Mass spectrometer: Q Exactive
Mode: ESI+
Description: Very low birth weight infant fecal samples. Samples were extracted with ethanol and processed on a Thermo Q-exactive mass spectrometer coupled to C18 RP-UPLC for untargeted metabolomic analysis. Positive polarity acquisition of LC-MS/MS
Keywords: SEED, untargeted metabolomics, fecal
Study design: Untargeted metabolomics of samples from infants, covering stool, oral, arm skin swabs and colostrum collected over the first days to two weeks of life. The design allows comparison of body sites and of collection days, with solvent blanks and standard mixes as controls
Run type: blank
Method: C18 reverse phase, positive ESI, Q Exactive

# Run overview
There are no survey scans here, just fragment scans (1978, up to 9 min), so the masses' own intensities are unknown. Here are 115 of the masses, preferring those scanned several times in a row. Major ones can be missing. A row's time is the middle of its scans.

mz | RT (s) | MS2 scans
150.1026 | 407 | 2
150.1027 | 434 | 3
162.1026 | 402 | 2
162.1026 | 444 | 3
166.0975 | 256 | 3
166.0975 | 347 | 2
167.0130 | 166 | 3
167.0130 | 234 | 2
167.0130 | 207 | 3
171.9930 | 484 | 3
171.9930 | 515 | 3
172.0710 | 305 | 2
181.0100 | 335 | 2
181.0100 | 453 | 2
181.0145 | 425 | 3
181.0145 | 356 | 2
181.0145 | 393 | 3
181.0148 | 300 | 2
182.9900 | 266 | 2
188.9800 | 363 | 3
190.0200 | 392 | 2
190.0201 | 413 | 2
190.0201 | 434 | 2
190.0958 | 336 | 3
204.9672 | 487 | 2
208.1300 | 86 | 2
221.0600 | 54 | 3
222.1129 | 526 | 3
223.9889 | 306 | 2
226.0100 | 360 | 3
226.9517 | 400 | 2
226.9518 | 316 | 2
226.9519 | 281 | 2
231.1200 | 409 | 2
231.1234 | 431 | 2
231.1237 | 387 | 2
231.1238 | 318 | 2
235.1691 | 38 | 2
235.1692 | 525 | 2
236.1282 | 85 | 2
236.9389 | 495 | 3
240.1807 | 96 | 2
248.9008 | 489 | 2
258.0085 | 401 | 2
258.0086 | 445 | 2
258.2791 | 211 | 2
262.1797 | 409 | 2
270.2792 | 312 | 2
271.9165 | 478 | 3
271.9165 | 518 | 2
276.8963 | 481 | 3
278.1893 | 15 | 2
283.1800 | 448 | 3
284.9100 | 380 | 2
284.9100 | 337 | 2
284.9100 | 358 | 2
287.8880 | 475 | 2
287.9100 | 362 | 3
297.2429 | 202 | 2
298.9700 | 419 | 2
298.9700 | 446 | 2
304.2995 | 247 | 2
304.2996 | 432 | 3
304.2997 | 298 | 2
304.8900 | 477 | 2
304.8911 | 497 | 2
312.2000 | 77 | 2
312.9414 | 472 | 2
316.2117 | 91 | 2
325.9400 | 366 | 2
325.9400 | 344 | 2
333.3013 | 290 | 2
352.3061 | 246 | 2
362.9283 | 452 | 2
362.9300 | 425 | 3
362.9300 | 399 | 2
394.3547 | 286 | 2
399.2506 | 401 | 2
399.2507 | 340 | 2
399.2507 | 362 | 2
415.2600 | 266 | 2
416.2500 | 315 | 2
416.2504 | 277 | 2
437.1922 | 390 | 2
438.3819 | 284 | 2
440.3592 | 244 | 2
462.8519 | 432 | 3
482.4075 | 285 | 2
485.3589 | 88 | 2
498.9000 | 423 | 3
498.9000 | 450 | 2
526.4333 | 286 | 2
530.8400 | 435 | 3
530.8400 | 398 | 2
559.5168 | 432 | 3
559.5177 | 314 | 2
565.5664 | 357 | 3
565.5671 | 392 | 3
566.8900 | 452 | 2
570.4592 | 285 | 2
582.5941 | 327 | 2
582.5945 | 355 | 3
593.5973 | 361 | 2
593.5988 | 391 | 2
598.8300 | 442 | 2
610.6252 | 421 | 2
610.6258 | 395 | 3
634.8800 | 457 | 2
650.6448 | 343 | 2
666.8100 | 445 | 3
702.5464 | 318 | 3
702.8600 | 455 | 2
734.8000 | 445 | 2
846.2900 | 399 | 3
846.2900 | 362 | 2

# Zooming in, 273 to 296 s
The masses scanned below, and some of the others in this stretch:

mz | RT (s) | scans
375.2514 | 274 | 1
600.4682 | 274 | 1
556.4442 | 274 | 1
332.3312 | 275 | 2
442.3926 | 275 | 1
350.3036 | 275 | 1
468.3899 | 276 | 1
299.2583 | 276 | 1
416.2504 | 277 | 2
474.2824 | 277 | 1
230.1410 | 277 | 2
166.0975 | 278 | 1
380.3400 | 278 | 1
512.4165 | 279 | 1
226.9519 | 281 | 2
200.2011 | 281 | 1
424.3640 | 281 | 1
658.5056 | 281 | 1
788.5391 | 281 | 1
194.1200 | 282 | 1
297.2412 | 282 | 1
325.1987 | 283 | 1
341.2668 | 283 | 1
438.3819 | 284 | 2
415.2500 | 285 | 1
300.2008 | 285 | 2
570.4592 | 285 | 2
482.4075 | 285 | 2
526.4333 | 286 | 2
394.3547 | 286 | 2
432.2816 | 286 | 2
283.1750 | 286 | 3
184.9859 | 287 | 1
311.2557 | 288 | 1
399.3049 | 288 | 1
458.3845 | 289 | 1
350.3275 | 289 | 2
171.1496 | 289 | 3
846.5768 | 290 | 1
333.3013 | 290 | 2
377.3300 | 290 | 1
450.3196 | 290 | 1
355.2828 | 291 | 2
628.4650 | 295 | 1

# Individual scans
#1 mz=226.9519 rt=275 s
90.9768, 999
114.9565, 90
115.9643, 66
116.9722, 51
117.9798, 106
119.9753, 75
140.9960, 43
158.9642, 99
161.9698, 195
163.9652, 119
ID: Likely salt cluster ion. Estimated probability 0.80.

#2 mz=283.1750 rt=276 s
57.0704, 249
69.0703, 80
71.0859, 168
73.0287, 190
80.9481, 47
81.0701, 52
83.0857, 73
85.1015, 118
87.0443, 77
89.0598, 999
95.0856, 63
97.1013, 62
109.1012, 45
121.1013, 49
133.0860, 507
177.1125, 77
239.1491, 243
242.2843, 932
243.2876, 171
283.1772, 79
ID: [M+H]+ of C12H26O7; probably Hexaethylene glycol, OCCOCCOCCOCCOCCOCCO or a near isomer. Estimated probability 0.83. Likely class: Organooxygen compounds.
Structure candidates for C12H26O7 [M+H]+, most likely first:
- Hexaethylene glycol, OCCOCCOCCOCCOCCOCCO 43%
- other 57%

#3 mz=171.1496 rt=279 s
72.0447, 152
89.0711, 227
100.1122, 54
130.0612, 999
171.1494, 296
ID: C9H19N2O+; most likely C9H18N2O as [M+H]+. No structure assigned. Some main peaks are unassigned, so the spectrum may be mixed.

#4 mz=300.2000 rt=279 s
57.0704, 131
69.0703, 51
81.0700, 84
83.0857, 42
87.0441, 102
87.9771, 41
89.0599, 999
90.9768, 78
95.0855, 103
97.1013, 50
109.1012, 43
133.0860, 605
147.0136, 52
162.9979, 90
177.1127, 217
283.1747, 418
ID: Losses from the precursor: NH3 to 283.1747. [M+NH4]+ of C12H26O7; probably Hexaethylene glycol, OCCOCCOCCOCCOCCOCCO or a near isomer. Estimated probability 0.86. Likely class: Organooxygen compounds.
Structure candidates for C12H26O7 [M+NH4]+, most likely first:
- Hexaethylene glycol, OCCOCCOCCOCCOCCOCCO 46%
- other 54%

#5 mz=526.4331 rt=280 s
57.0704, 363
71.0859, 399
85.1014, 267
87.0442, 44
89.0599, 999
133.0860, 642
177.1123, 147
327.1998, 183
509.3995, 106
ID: Tentatively CCCCCCCCCCCCCOCCOCCOCCOCCOCCOCCOCCO or a related isomer (C27H56O8, [M+NH4]+). Estimated probability 0.69. Likely class: Organooxygen compounds.

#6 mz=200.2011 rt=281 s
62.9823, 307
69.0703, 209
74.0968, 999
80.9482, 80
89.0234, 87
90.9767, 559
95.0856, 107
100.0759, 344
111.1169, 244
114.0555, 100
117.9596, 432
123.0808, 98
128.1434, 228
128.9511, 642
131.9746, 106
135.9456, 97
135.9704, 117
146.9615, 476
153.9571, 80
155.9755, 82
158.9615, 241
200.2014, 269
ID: The ion is C12H26NO+.

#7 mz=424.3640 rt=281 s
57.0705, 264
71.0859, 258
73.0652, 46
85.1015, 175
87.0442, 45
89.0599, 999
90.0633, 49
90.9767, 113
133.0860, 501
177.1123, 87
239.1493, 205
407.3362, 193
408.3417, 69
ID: Losses from the precursor: NH3 to 407.3362. Tentatively Laureth-5, CCCCCCCCCCCCOCCOCCOCCOCCOCCO or a related isomer (C22H46O6, [M+NH4]+). Estimated probability 0.68. Likely class: Organooxygen compounds.

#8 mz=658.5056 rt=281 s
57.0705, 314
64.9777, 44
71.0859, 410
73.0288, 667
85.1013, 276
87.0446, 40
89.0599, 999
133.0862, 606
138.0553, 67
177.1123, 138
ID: Best ion formula, uncertain: C33H72NO11+. This scan alone may not settle the call. Estimated probability 0.70.
Structure candidates for C33H68O11 [M+NH4]+, most likely first:
- C13-Alcohol-10-ethoxylate, CCCCCCCCCCCCCOCCOCCOCCOCCOCCOCCOCCOCCOCCOCCO 39%
- CC(C)CCCCCCCCCCOCCOCCOCCOCCOCCOCCOCCOCCOCCOCCO 4%
- other 57%

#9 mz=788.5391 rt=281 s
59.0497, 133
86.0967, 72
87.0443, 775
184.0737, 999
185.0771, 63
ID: Likely the lipid PS 36:2 (C42H78NO10P, [M+H]+). This scan alone may not settle the call. Estimated probability 0.76.

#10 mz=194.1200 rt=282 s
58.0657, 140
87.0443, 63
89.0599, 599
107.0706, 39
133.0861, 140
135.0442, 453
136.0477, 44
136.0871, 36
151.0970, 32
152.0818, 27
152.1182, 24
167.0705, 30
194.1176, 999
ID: C11H16NO2+; most likely C11H15NO2 as [M+H]+. No structure assigned. Estimated probability 0.79.

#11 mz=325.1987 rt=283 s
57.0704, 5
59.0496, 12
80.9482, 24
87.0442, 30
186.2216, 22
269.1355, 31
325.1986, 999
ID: Losses from the precursor: C4H8 to 269.1355. C16H30NaO5+; most likely C16H30O5 as [M+Na]+. No structure assigned. Estimated probability 0.78.

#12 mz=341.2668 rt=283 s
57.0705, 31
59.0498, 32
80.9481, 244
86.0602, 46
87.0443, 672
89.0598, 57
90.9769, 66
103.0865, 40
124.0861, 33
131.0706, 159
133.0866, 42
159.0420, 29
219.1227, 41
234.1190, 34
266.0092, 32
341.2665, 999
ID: Best ion formula, uncertain: C20H37O4+. This scan alone may not settle the call. Estimated probability 0.77.

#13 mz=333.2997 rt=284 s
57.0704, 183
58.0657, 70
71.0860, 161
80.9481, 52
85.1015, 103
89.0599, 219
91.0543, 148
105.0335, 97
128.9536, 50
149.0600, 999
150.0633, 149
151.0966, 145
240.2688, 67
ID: C19H41O4+; most likely C19H40O4 as [M+H]+. No structure assigned.

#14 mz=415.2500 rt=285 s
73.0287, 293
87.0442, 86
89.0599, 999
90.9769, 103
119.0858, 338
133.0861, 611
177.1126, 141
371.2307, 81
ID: Low-mass fragments fit 119.0858 C9H11+, 89.0599 C4H9O2+, 87.0442 C4H7O2+, 73.0287 C3H5O2+. Possible markers: 89.0599 (polyethylene glycol unit). Candidate ion formulas, none certain: C25H35O5+, score 0.40. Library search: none.

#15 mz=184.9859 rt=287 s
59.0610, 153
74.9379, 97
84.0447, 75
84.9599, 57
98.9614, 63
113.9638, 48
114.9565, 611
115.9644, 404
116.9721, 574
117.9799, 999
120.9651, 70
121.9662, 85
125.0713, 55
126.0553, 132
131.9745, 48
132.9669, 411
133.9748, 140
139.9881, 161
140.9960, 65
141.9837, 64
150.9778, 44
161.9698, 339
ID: Likely inorganic or metal-containing ion. Estimated probability 0.80.

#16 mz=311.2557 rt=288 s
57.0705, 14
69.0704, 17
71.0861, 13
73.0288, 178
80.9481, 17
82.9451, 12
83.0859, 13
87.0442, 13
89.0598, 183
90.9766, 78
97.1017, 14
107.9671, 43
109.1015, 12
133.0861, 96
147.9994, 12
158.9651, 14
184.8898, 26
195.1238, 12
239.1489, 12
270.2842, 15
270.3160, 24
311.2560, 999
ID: Best ion formula, uncertain: C19H35O3+. This scan alone may not settle the call. Estimated probability 0.71.

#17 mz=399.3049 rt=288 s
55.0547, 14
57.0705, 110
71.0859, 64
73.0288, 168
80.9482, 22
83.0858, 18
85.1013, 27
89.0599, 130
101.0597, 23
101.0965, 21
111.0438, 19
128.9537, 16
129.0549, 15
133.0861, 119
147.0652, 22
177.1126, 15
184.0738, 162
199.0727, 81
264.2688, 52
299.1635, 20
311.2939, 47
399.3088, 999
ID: Low-mass fragments fit 89.0599 C4H9O2+, 85.1013 C6H13+, 73.0288 C3H5O2+, 71.0859 C5H11+, 57.0705 C4H9+. Possible markers: 89.0599 (polyethylene glycol unit). No confident formula. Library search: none.

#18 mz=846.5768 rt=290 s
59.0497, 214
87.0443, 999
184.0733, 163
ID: Low-mass fragments fit 87.0443 C4H7O2+, 59.0497 C3H7O+. No confident formula. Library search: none.

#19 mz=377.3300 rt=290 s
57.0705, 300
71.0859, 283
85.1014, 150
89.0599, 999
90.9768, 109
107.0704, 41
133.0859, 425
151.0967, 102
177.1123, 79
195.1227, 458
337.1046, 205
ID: C21H45O5+; most likely C21H44O5 as [M+H]+. No structure assigned. Estimated probability 0.74.
Structure candidates for C21H44O5 [M+H]+, most likely first:
- 2-[2-[2-(2-tridecoxyethoxy)ethoxy]ethoxy]ethanol, CCCCCCCCCCCCCOCCOCCOCCOCCO 44%
- other 56%

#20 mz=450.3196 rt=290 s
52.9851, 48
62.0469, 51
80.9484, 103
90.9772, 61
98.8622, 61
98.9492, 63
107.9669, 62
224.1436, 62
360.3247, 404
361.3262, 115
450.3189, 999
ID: Best ion formula, uncertain: C24H45NNaO5+. This scan alone may not settle the call.

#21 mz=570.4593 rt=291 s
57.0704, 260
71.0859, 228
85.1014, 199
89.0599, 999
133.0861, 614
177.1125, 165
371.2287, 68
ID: Tentatively CCCCCCCCCCCCCOCCOCCOCCOCCOCCOCCOCCOCCO or a related isomer (C29H60O9, [M+NH4]+). Estimated probability 0.55. Likely class: Organooxygen compounds.

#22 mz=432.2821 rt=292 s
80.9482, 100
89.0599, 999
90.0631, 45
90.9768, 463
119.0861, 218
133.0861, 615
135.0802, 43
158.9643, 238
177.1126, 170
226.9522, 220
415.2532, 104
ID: [M+NH4]+ of C18H38O10, probably Nonaethylene glycol, OCCOCCOCCOCCOCCOCCOCCOCCOCCO. Estimated probability 0.89. Likely class: Organooxygen compounds.
Structure candidates for C18H38O10 [M+NH4]+, most likely first:
- Nonaethylene glycol, OCCOCCOCCOCCOCCOCCOCCOCCOCCO 89%
- other 11%

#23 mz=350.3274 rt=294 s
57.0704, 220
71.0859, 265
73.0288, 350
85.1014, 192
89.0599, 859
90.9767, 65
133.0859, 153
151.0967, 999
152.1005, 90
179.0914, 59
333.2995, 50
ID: Elutes with scan 13, and the two masses fit one molecule, C19H40O4, as [M+H]+ there and [M+NH4]+ here. Tentatively 2-[2-(2-tridecoxyethoxy)ethoxy]ethanol, CCCCCCCCCCCCCOCCOCCOCCO or a related isomer (C19H40O4, [M+NH4]+). Estimated probability 0.64. Likely class: Organooxygen compounds.

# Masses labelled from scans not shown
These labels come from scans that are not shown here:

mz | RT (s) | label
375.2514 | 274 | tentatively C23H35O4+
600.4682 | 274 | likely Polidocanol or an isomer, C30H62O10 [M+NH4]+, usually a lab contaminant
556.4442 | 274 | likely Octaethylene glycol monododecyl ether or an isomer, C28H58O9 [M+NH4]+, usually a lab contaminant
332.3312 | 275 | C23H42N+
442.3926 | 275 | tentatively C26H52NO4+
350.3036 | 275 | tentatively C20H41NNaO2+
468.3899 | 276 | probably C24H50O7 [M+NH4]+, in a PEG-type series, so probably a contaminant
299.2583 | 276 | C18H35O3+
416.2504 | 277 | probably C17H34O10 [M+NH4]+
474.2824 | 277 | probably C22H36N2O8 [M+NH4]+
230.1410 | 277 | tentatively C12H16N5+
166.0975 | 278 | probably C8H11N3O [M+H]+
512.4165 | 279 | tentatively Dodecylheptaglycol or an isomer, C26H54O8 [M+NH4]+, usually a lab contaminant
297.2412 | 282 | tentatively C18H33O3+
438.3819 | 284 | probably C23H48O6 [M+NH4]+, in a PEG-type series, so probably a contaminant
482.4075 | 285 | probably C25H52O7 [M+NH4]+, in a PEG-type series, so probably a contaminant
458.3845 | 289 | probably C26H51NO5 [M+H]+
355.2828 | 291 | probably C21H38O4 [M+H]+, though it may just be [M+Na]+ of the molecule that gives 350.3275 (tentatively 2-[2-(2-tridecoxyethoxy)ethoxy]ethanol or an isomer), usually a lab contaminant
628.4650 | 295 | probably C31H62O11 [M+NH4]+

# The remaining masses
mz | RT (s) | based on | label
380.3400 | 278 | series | likely an ethoxylated polymer, one of a series with steps of C2H4O
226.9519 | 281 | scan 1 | probably a salt cluster ion
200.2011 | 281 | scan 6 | probably C12H26NO+
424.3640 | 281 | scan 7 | tentatively Laureth-5 or an isomer, C22H46O6 [M+NH4]+, usually a lab contaminant
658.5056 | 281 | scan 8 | tentatively C33H72NO11+
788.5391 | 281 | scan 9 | likely PS 36:2, C42H78NO10P [M+H]+
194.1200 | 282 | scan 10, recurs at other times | probably C11H15NO2 [M+H]+ (perhaps background, or a peak's tail)
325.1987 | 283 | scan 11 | probably C16H30O5 [M+Na]+
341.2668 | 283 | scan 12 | tentatively C20H37O4+
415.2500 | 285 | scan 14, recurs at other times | unknown (perhaps background, or a peak's tail)
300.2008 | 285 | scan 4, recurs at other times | likely Hexaethylene glycol or an isomer, C12H26O7 [M+NH4]+, usually a lab contaminant (perhaps background, or a peak's tail)
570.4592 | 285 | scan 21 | tentatively CCCCCCCCCCCCCOCCOCCOCCOCCOCCOCCOCCOCCO or an isomer, C29H60O9 [M+NH4]+, usually a lab contaminant
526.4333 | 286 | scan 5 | tentatively CCCCCCCCCCCCCOCCOCCOCCOCCOCCOCCOCCO or an isomer, C27H56O8 [M+NH4]+, usually a lab contaminant
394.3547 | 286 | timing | probably [M+NH4]+ of the molecule that gives 377.3300 (C21H44O5)
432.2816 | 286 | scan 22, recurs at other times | likely Nonaethylene glycol, C18H38O10 [M+NH4]+, usually a lab contaminant (perhaps background, or a peak's tail)
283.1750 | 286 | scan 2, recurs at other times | likely Hexaethylene glycol or an isomer, C12H26O7 [M+H]+, usually a lab contaminant (perhaps background, or a peak's tail)
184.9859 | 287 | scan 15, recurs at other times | probably an inorganic or metal-containing ion (perhaps background, or a peak's tail)
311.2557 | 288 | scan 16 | tentatively C19H35O3+
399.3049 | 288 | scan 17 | unknown
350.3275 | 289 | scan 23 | tentatively 2-[2-(2-tridecoxyethoxy)ethoxy]ethanol or an isomer, C19H40O4 [M+NH4]+, usually a lab contaminant
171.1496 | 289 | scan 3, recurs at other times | probably C9H18N2O [M+H]+ (the spectrum may be mixed) (perhaps background, or a peak's tail)
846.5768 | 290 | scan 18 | unknown
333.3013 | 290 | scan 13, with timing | probably [M+H]+ of the molecule that gives 350.3275 (tentatively 2-[2-(2-tridecoxyethoxy)ethoxy]ethanol or an isomer), usually a lab contaminant
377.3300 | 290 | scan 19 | probably C21H44O5 [M+H]+
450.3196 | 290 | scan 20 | tentatively C24H45NNaO5+

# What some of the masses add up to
- At 289 s, 2 masses probably come from one molecule, tentatively 2-[2-(2-tridecoxyethoxy)ethoxy]ethanol or an isomer (C19H40O4), usually a lab contaminant: 350.3275 [M+NH4]+ and 333.3013 [M+H]+.
- At 290 s, 2 masses probably come from one molecule, C21H44O5: 377.3300 [M+H]+ and 394.3547 [M+NH4]+.